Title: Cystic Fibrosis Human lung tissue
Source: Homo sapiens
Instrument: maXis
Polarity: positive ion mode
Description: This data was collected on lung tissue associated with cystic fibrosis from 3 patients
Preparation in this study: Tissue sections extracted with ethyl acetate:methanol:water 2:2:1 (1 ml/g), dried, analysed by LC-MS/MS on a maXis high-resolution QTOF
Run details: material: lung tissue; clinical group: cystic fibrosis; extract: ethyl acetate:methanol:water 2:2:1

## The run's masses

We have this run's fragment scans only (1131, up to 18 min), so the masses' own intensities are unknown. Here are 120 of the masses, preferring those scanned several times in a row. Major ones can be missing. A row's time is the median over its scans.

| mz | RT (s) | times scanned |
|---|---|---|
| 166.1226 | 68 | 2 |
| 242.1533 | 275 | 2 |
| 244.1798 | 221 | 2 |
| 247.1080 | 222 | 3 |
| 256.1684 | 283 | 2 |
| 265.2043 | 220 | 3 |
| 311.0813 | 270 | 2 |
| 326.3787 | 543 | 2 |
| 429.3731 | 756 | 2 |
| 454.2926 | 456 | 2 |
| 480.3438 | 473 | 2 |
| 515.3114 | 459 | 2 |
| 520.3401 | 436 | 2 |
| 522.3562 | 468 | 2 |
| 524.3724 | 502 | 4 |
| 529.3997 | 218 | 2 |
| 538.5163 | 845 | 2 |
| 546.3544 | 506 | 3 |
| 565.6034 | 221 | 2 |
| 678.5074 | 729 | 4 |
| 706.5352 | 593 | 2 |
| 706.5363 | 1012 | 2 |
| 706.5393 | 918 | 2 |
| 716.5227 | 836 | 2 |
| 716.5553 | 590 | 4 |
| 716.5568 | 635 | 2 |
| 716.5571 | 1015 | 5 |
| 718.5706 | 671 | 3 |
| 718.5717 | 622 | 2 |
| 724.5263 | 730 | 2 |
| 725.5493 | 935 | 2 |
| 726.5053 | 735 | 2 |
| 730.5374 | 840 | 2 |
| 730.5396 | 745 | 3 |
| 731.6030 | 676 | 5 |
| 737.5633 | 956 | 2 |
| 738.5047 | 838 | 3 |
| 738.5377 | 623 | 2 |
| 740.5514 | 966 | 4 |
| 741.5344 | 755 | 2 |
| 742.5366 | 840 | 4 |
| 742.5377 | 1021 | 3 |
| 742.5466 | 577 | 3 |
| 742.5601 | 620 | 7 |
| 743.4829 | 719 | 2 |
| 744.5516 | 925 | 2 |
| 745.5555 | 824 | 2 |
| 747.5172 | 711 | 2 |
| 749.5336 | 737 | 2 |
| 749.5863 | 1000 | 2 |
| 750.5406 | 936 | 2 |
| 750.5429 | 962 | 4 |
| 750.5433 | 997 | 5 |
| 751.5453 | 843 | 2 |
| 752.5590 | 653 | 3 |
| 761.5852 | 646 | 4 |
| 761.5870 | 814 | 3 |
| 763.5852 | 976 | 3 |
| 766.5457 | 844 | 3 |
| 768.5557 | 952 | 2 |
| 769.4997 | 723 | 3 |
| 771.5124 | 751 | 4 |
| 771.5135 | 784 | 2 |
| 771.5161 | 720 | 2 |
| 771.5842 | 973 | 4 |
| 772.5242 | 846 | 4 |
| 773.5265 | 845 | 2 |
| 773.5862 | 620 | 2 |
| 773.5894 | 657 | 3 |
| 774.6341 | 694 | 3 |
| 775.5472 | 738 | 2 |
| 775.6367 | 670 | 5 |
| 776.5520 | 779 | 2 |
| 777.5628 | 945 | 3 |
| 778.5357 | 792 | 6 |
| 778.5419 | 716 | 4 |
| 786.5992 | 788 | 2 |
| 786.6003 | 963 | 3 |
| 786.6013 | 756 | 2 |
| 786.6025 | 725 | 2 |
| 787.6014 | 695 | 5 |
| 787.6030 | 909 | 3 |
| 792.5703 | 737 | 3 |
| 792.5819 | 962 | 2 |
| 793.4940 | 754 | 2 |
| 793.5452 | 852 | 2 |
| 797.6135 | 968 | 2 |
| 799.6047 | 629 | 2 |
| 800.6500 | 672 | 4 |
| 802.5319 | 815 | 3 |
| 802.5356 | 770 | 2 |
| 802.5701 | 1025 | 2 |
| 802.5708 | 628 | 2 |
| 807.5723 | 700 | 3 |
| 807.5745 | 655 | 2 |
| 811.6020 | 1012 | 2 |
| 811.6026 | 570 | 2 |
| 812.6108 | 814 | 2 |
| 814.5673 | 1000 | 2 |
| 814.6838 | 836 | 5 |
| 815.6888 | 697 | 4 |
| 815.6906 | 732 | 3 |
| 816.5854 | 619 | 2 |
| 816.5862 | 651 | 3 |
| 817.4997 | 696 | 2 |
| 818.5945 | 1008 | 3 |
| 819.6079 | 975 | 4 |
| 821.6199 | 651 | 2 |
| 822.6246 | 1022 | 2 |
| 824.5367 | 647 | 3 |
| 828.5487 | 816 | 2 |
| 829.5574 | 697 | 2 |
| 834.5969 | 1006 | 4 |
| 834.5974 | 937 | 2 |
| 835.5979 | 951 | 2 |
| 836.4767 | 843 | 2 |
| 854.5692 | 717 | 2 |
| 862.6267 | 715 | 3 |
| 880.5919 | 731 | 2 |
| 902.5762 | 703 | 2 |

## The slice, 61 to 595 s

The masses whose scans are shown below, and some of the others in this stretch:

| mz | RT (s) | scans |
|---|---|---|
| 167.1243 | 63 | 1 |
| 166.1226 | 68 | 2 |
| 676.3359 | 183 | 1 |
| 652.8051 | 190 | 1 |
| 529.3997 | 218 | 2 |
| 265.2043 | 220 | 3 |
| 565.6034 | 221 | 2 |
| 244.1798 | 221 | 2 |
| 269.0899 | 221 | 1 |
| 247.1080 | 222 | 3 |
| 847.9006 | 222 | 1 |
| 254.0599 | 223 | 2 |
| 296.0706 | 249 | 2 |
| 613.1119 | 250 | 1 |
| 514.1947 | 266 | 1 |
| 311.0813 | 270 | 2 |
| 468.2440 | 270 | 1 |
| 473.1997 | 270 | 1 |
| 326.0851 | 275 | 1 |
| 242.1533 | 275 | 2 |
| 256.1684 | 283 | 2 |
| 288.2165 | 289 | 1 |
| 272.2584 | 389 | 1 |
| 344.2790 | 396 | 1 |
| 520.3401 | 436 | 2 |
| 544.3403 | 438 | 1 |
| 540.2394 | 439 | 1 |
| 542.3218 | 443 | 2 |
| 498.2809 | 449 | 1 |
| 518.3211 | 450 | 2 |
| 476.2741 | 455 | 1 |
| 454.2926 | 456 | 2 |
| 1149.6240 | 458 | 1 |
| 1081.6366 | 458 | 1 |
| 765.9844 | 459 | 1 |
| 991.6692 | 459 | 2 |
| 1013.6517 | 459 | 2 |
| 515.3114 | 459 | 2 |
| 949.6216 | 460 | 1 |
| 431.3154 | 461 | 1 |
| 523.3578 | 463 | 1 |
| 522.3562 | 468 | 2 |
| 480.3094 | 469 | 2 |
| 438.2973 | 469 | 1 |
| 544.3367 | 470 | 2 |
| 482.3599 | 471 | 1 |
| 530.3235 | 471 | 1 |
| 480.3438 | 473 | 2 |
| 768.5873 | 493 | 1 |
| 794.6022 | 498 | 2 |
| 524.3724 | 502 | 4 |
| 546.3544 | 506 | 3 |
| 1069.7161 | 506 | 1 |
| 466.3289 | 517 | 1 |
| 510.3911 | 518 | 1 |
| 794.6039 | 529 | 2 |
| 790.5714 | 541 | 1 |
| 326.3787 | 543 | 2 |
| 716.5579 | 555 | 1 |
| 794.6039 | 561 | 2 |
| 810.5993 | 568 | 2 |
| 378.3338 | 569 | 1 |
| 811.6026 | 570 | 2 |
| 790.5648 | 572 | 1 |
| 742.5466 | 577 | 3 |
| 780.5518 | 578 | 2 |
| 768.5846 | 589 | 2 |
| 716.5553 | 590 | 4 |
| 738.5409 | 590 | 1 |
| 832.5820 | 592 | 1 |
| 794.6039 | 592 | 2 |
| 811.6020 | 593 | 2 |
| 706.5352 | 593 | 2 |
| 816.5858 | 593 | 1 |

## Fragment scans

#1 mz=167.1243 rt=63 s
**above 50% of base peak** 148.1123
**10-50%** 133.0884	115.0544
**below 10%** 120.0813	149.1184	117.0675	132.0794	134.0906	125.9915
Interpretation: The ion is C10H16NO+. The selected precursor is its M+1 isotope peak. (p = 0.92)

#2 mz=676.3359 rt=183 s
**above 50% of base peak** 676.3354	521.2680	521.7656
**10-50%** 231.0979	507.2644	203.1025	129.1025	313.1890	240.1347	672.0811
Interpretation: Unknown.

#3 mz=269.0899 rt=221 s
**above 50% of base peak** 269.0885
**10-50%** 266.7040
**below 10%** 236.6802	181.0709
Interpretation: Ion formula probably C13H14N2NaO3+. A better scan would help confirm this.

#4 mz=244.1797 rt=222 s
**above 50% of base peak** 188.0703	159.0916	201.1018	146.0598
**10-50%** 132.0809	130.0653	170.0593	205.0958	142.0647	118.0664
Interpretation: No confident match or formula.

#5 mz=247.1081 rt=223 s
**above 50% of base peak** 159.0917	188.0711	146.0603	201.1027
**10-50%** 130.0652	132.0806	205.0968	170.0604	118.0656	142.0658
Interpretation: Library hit: N-Acetyltryptophan; C13H14N2O3; [M+H]+; CC(=O)NC(Cc1c[nH]c2ccccc12)C(=O)O.
Assigned peaks: 205.0968: C11H13N2O2+ | 201.1027: C12H13N2O+ | 188.0711: C11H10NO2+ (*C(Cc1c[nH]c2ccccc12)C(=O)O) | 170.0604: C11H8NO+ | 159.0917: C10H11N2+ tryptophan immonium | 146.0603: C9H8NO+ | 142.0658: C10H8N+ | 132.0806: C9H10N+ (*Cc1c[nH]c2ccccc12) | 130.0652: C9H8N+ indolylmethyl (quinolinium) | 118.0656: C8H8N+ (*c1c[nH]c2ccccc12)

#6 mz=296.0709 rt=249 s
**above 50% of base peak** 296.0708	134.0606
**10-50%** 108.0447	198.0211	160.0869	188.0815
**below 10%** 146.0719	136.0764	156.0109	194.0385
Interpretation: Level 2: Acetyl-sulfamethoxazole | C12H13N3O4S | [M+H]+ | C(C)(=O)Nc1ccc(S(=O)(=O)Nc2cc(C)on2)cc1.
Assigned peaks: 296.0708: C12H14N3O4S+ (precursor) | 198.0211: C8H8NO3S+ (*S(=O)(=O)c1ccc(NC(C)=O)cc1) | 194.0385: C8H8N3OS+ | 188.0815: C10H10N3O+ | 160.0869: C9H10N3+ | 156.0109: C6H6NO2S+ | 146.0719: C8H8N3+ | 136.0764: C8H10NO+ (*c1ccc(NC(C)=O)cc1) | 134.0606: C8H8NO+ (*c1ccc(NC(C)=O)cc1) | 108.0447: C6H6NO+

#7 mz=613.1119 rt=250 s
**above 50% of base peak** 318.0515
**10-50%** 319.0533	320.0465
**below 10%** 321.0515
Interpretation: Appears at about the same time as scan 6, and the two masses fit one molecule, C12H13N3O4S, as [M+H]+ there and [2M+Na]+ here. Likely Acetyl-sulfamethoxazole, CC(=O)Nc1ccc(S(=O)(=O)Nc2cc(C)on2)cc1 (C12H13N3O4S, [2M+Na]+). Another ion of the same compound would help confirm this. (p = 0.86)

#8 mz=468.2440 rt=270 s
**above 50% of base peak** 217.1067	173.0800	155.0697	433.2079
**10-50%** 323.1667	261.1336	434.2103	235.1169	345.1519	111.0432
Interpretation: C20H38NO11+; most likely C20H34O11 as [M+NH4]+. No structure assigned. (p = 0.96).
Possible structures for C20H34O11 [M+NH4]+ (probability): O=C(O)CCCCC(=O)OCCOCCOCCOCCOC(=O)CCCCC(=O)O (7%) | O=C(CCCCC(=O)OCCOCCOC(=O)CCCCC(=O)OCCO)OCCO (in silico) (5%) | not listed (88%)
Assigned peaks: 433.2079: C20H33O10+ | 261.1336: C12H21O6+ | 235.1169: C10H19O6+ | 217.1067: C10H17O5+ | 173.0800: C8H13O4+ | 155.0697: C8H11O3+ | 111.0432: C6H7O2+

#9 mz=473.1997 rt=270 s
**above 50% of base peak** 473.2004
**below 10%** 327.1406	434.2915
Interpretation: Elutes with scan 8, and together they fit one molecule, C20H34O11, as [M+NH4]+ there and [M+Na]+ here. So this ion is probably C20H34NaO11+.
Assigned peaks: 473.2004: C20H34NaO11+ (precursor) | 327.1406: C14H24NaO7+

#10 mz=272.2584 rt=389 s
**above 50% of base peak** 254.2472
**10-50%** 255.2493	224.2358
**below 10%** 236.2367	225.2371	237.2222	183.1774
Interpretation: A weak lead: SPB 16:1;O2, C16H33NO2, [M+H]+. (p = 0.50).
Assigned peaks: 254.2472: C16H32NO+ | 237.2222: C16H29O+ | 236.2367: C16H30N+ | 224.2358: C15H30N+

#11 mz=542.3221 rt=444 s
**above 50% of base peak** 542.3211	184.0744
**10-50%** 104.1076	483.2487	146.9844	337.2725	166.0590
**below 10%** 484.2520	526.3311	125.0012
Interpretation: The ion is C26H50NNaO7P+. (p = 0.97). Likely class: Glycerophospholipids.
Assigned peaks: 542.3211: C26H50NNaO7P+ (precursor) | 483.2487: C23H41NaO7P+ | 104.1076: C5H14NO+

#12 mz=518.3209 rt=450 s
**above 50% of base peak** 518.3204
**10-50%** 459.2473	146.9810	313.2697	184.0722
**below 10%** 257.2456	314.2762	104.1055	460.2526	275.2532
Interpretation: Likely the lipid LPC 16:0 (C24H50NO7P, [M+Na]+). (p = 0.70).
Assigned peaks: 518.3204: C24H50NNaO7P+ (precursor) | 459.2473: C21H41NaO7P+ | 257.2456: C16H33O2+ | 104.1055: C5H14NO+

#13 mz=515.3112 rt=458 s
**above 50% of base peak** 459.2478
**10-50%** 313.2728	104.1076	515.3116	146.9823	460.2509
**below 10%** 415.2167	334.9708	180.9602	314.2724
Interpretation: Neutral losses: C4H8 to 459.2478.

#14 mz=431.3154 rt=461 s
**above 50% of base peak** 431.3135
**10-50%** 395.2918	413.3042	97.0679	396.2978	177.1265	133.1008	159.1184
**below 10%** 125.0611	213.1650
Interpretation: Likely CC(CCCC(C)C1CCC2C3C(O)CC4=CC(=O)CCC4(C)C3CCC12C)C(=O)O (C27H42O4, [M+H]+). (p = 0.79).
Possible structures for C27H42O4 [M+H]+ (probability): CC(CCCC(C)C1CCC2C3C(O)CC4=CC(=O)CCC4(C)C3CCC12C)C(=O)O (79%) | not listed (21%)
Assigned peaks: 431.3135: C27H43O4+ (precursor) | 413.3042: C27H41O3+ | 395.2918: C27H39O2+ | 213.1650: C16H21+ | 177.1265: C12H17O+ | 159.1184: C12H15+ | 133.1008: C10H13+ | 125.0611: C7H9O2+

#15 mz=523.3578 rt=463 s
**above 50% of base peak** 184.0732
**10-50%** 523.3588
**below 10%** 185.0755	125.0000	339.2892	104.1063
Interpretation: The ion is C26H53NO7P+. (p = 0.95) Likely class: Glycerophospholipids. The selected precursor is its M+1 isotope peak.

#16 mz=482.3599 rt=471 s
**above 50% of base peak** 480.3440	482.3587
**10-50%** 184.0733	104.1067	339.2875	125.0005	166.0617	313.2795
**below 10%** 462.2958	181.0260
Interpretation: Likely the lipid LPC O-16:0 (C24H52NO6P, [M+H]+). (p = 0.72).
Assigned peaks: 482.3587: C24H53NO6P+ (precursor) | 339.2875: C21H39O3+ | 181.0260: C5H10O5P+ | 166.0617: C5H13NO3P+ | 104.1067: C5H14NO+

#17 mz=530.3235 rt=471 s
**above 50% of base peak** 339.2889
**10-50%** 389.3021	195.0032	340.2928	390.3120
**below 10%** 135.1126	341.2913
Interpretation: A weak lead: LPE 22:4, C27H48NO7P, [M+H]+. (p = 0.50).
Assigned peaks: 390.3120: C21H45NO3P+ | 389.3021: C25H41O3+ | 339.2889: C21H39O3+

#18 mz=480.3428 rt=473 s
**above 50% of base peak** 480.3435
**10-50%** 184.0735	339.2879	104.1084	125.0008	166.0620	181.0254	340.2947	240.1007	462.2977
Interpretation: C24H51NO6P+; most likely C24H50NO6P as [M+H]+. No structure assigned. (p = 0.97). Likely class: Glycerophospholipids.
Assigned peaks: 480.3435: C24H51NO6P+ (precursor) | 339.2879: C21H39O3+ | 181.0254: C5H10O5P+ | 166.0620: C5H13NO3P+ | 104.1084: C5H14NO+

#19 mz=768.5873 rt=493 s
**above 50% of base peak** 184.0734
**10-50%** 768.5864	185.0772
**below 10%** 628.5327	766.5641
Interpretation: Ion formula probably C44H83NO7P+. (p = 0.82).
Assigned peaks: 768.5864: C44H83NO7P+ (precursor) | 628.5327: C40H70NO4+

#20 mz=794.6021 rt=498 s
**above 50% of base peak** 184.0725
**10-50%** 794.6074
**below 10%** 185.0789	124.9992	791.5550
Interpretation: C46H85NO7P+; most likely C46H84NO7P as [M+H]+. No structure assigned. (p = 0.93)

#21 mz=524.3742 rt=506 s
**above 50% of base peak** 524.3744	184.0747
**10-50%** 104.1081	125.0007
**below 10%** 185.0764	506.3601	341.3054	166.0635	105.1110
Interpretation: The ion is C26H55NO7P+. (p = 1.00).
Assigned peaks: 524.3744: C26H55NO7P+ (precursor) | 506.3601: C26H53NO6P+ | 341.3054: C21H41O3+ | 104.1081: C5H14NO+

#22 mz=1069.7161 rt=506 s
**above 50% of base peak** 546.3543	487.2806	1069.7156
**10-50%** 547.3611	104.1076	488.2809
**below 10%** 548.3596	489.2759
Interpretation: The ion is C52H108N2NaO14P2+.

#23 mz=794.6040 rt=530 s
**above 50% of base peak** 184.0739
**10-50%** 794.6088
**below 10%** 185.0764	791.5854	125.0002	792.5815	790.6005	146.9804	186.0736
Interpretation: Ion formula probably C46H85NO7P+. (p = 0.63)

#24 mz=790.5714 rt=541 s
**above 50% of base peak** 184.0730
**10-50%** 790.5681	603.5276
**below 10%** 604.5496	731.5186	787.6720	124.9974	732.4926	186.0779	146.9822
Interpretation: Ion formula probably C44H82NNaO7P+. Another ion of the same compound would help confirm this. (p = 0.61).
Assigned peaks: 790.5681: C44H82NNaO7P+ (precursor) | 732.4926: C40H72NNaO7P+

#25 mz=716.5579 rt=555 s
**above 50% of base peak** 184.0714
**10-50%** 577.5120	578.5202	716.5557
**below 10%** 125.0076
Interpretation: Ion formula probably C40H79NO7P+. (p = 0.85)

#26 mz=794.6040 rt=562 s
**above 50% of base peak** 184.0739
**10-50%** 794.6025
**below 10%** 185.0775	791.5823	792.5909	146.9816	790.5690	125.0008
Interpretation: Ion formula probably C46H85NO7P+. (p = 0.63)

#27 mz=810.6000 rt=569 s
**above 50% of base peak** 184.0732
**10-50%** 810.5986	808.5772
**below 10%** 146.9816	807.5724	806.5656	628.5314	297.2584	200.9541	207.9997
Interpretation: Likely the lipid PC 38:4 (C46H84NO8P, [M+H]+). (p = 0.89).
Assigned peaks: 810.5986: C46H85NO8P+ (precursor) | 628.5314: C40H70NO4+ | 297.2584: C22H33+ | 207.9997: C5H7NO6P+

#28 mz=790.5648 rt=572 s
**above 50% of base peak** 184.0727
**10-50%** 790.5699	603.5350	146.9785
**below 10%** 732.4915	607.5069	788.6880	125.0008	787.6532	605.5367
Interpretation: Ion formula probably C42H81NO10P+. A better scan would help confirm this. (p = 0.69).
Assigned peaks: 603.5350: C39H71O4+

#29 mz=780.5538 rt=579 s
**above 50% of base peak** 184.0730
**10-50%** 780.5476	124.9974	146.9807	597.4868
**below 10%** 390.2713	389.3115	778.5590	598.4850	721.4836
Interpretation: Ion formula probably C42H80NNaO8P+. (p = 0.62).
Assigned peaks: 780.5476: C42H80NNaO8P+ (precursor) | 390.2713: C18H42NNaO4P+

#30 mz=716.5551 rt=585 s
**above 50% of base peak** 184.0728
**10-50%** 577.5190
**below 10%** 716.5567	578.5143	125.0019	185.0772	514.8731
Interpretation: [M+H]+ of PC O-32:2, C40H78NO7P (rule-based lipid annotation).
Assigned peaks: 716.5567: C40H79NO7P+ (precursor) | 578.5143: C36H68NO4+ | 577.5190: C37H69O4+

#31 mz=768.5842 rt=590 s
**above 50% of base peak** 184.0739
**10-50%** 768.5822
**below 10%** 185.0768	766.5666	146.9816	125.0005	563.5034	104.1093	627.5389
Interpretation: The ion is C44H83NO7P+. (p = 0.96)

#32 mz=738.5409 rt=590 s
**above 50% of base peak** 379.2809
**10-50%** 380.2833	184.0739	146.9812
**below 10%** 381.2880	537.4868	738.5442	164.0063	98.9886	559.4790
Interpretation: Elutes with scan 30, and the two masses fit one molecule, C40H78NO7P, as [M+H]+ there and [M+Na]+ here. Likely the lipid PC O-32:2 (C40H78NO7P, [M+Na]+). Another ion of the same compound would help confirm this. (p = 0.77)

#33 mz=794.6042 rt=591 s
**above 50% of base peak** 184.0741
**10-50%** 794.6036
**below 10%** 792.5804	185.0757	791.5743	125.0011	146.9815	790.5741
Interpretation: Ion formula probably C46H85NO7P+. (p = 0.63)

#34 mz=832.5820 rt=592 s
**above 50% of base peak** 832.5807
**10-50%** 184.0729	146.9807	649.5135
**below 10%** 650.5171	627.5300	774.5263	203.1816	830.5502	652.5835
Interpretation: Ion formula probably C46H84NNaO8P+. (p = 0.61) Likely class: Glycerophospholipids.

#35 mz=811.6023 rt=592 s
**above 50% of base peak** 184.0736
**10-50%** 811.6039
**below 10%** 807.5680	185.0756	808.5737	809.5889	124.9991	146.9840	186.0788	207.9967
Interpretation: Likely the lipid PC 38:4 (C46H84NO8P, [M+H]+). The selected precursor is its M+1 isotope peak. (p = 0.75)

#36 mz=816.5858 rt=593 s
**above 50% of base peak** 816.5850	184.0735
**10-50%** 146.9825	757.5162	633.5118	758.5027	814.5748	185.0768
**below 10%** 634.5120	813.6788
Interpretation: Ion formula probably C46H84NNaO7P+. (p = 0.77).
Assigned peaks: 816.5850: C46H84NNaO7P+ (precursor) | 758.5027: C42H74NNaO7P+ | 757.5162: C43H75NaO7P+

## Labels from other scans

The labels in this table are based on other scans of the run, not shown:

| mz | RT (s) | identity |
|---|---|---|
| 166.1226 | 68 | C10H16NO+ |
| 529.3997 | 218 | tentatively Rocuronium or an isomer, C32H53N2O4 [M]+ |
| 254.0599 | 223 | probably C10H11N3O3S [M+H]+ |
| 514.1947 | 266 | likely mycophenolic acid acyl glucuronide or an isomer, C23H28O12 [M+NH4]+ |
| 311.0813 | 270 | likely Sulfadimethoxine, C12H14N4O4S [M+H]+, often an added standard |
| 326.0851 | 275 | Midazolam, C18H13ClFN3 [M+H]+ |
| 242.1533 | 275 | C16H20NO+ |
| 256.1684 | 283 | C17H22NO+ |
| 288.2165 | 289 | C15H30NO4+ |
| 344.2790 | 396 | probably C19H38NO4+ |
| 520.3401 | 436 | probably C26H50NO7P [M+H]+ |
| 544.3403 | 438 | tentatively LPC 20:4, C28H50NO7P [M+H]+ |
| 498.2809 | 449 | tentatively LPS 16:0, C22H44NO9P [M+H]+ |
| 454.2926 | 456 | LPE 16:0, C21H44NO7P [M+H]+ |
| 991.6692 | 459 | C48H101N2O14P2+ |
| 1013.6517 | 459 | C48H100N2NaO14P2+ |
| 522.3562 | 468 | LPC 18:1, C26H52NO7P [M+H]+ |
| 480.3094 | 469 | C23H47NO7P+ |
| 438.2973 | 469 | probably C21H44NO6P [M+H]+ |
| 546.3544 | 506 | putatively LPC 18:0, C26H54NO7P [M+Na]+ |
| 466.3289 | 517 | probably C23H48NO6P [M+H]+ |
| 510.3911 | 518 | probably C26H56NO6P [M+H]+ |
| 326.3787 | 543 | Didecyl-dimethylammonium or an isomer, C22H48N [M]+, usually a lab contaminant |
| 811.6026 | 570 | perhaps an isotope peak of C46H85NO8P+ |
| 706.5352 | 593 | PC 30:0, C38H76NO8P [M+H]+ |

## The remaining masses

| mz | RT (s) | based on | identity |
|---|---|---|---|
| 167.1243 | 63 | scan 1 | perhaps an isotope peak of C10H16NO+ |
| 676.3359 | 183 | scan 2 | unknown |
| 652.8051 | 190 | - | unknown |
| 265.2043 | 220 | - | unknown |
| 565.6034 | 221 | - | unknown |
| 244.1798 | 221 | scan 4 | unknown |
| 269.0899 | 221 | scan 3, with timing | probably [M+Na]+ of the molecule that gives 247.1080 (putatively N-Acetyltryptophan) |
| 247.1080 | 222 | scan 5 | putatively N-Acetyltryptophan, C13H14N2O3 [M+H]+ |
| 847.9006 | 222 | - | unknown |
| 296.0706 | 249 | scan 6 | putatively Acetyl-sulfamethoxazole, C12H13N3O4S [M+H]+ |
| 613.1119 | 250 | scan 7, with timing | probably [2M+Na]+ of the molecule that gives 296.0706 (putatively Acetyl-sulfamethoxazole) |
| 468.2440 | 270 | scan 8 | probably C20H34O11 [M+NH4]+ |
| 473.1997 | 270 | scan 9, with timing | probably [M+Na]+ of the molecule that gives 468.2440 (C20H34O11) |
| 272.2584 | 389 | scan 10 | tentatively SPB 16:1;O2, C16H33NO2 [M+H]+ |
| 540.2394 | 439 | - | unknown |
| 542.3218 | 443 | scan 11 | C26H50NNaO7P+ |
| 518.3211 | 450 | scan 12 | likely LPC 16:0, C24H50NO7P [M+Na]+ |
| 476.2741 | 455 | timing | probably [M+Na]+ of the molecule that gives 454.2926 (LPE 16:0) |
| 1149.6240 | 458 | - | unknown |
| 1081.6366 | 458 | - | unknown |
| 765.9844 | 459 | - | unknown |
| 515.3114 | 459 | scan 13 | unknown |
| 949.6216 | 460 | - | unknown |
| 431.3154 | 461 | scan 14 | likely CC(CCCC(C)C1CCC2C3C(O)CC4=CC(=O)CCC4(C)C3CCC12C)C(=O)O, C27H42O4 [M+H]+ |
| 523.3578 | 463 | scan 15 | perhaps an isotope peak of C26H53NO7P+ |
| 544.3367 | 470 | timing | probably [M+Na]+ of the molecule that gives 522.3562 (LPC 18:1) |
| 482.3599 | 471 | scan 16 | likely LPC O-16:0, C24H52NO6P [M+H]+ |
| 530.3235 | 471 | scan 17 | tentatively LPE 22:4, C27H48NO7P [M+H]+ |
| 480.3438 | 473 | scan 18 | probably C24H50NO6P [M+H]+ |
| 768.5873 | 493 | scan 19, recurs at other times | tentatively C44H83NO7P+ (perhaps background, or a peak's tail) |
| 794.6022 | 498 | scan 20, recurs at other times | probably C46H84NO7P [M+H]+ (perhaps background, or a peak's tail) |
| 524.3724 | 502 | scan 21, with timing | probably [M+H]+ of the molecule that gives 546.3544 (putatively LPC 18:0) |
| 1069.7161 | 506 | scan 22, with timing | probably [2M+Na]+ of the molecule that gives 546.3544 (putatively LPC 18:0) |
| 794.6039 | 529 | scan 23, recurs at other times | tentatively C46H85NO7P+ (perhaps background, or a peak's tail) |
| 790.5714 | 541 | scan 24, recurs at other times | tentatively C44H82NNaO7P+ (perhaps background, or a peak's tail) |
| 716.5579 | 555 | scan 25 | tentatively C40H79NO7P+ |
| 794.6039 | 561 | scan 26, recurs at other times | tentatively C46H85NO7P+ (perhaps background, or a peak's tail) |
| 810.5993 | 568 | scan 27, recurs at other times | likely PC 38:4, C46H84NO8P [M+H]+ (perhaps background, or a peak's tail) |
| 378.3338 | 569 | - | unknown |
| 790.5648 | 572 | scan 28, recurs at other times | tentatively C42H81NO10P+ (perhaps background, or a peak's tail) |
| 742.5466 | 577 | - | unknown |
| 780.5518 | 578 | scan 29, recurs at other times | tentatively C42H80NNaO8P+ (perhaps background, or a peak's tail) |
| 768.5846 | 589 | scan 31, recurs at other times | C44H83NO7P+ (perhaps background, or a peak's tail) |
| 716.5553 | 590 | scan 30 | PC O-32:2, C40H78NO7P [M+H]+ |
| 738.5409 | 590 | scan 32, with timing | probably [M+Na]+ of the molecule that gives 716.5553 (PC O-32:2) |
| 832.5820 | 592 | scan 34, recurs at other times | tentatively C46H84NNaO8P+ (perhaps background, or a peak's tail) |
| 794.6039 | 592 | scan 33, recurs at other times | tentatively C46H85NO7P+ (perhaps background, or a peak's tail) |
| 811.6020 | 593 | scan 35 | perhaps an isotope peak of C46H85NO8P+ |
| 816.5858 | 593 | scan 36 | tentatively C46H84NNaO7P+ |

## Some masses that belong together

- At 222 s, 2 masses probably come from one molecule, putatively N-Acetyltryptophan (C13H14N2O3): 247.1080 [M+H]+ and 269.0899 [M+Na]+.
- At 249 s, 2 masses probably come from one molecule, putatively Acetyl-sulfamethoxazole (C12H13N3O4S): 296.0706 [M+H]+ and 613.1119 [2M+Na]+.
- At 270 s, 2 masses probably come from one molecule, C20H34O11: 468.2440 [M+NH4]+ and 473.1997 [M+Na]+.
- At 456 s, 2 masses probably come from one molecule, LPE 16:0 (C21H44NO7P): 454.2926 [M+H]+ and 476.2741 [M+Na]+.
- At 468 s, 2 masses probably come from one molecule, LPC 18:1 (C26H52NO7P): 522.3562 [M+H]+ and 544.3367 [M+Na]+.
- At 506 s, 3 masses probably come from one molecule, putatively LPC 18:0 (C26H54NO7P): 546.3544 [M+Na]+, 524.3724 [M+H]+ and 1069.7161 [2M+Na]+.
- At 590 s, 2 masses probably come from one molecule, PC O-32:2 (C40H78NO7P): 716.5553 [M+H]+ and 738.5409 [M+Na]+.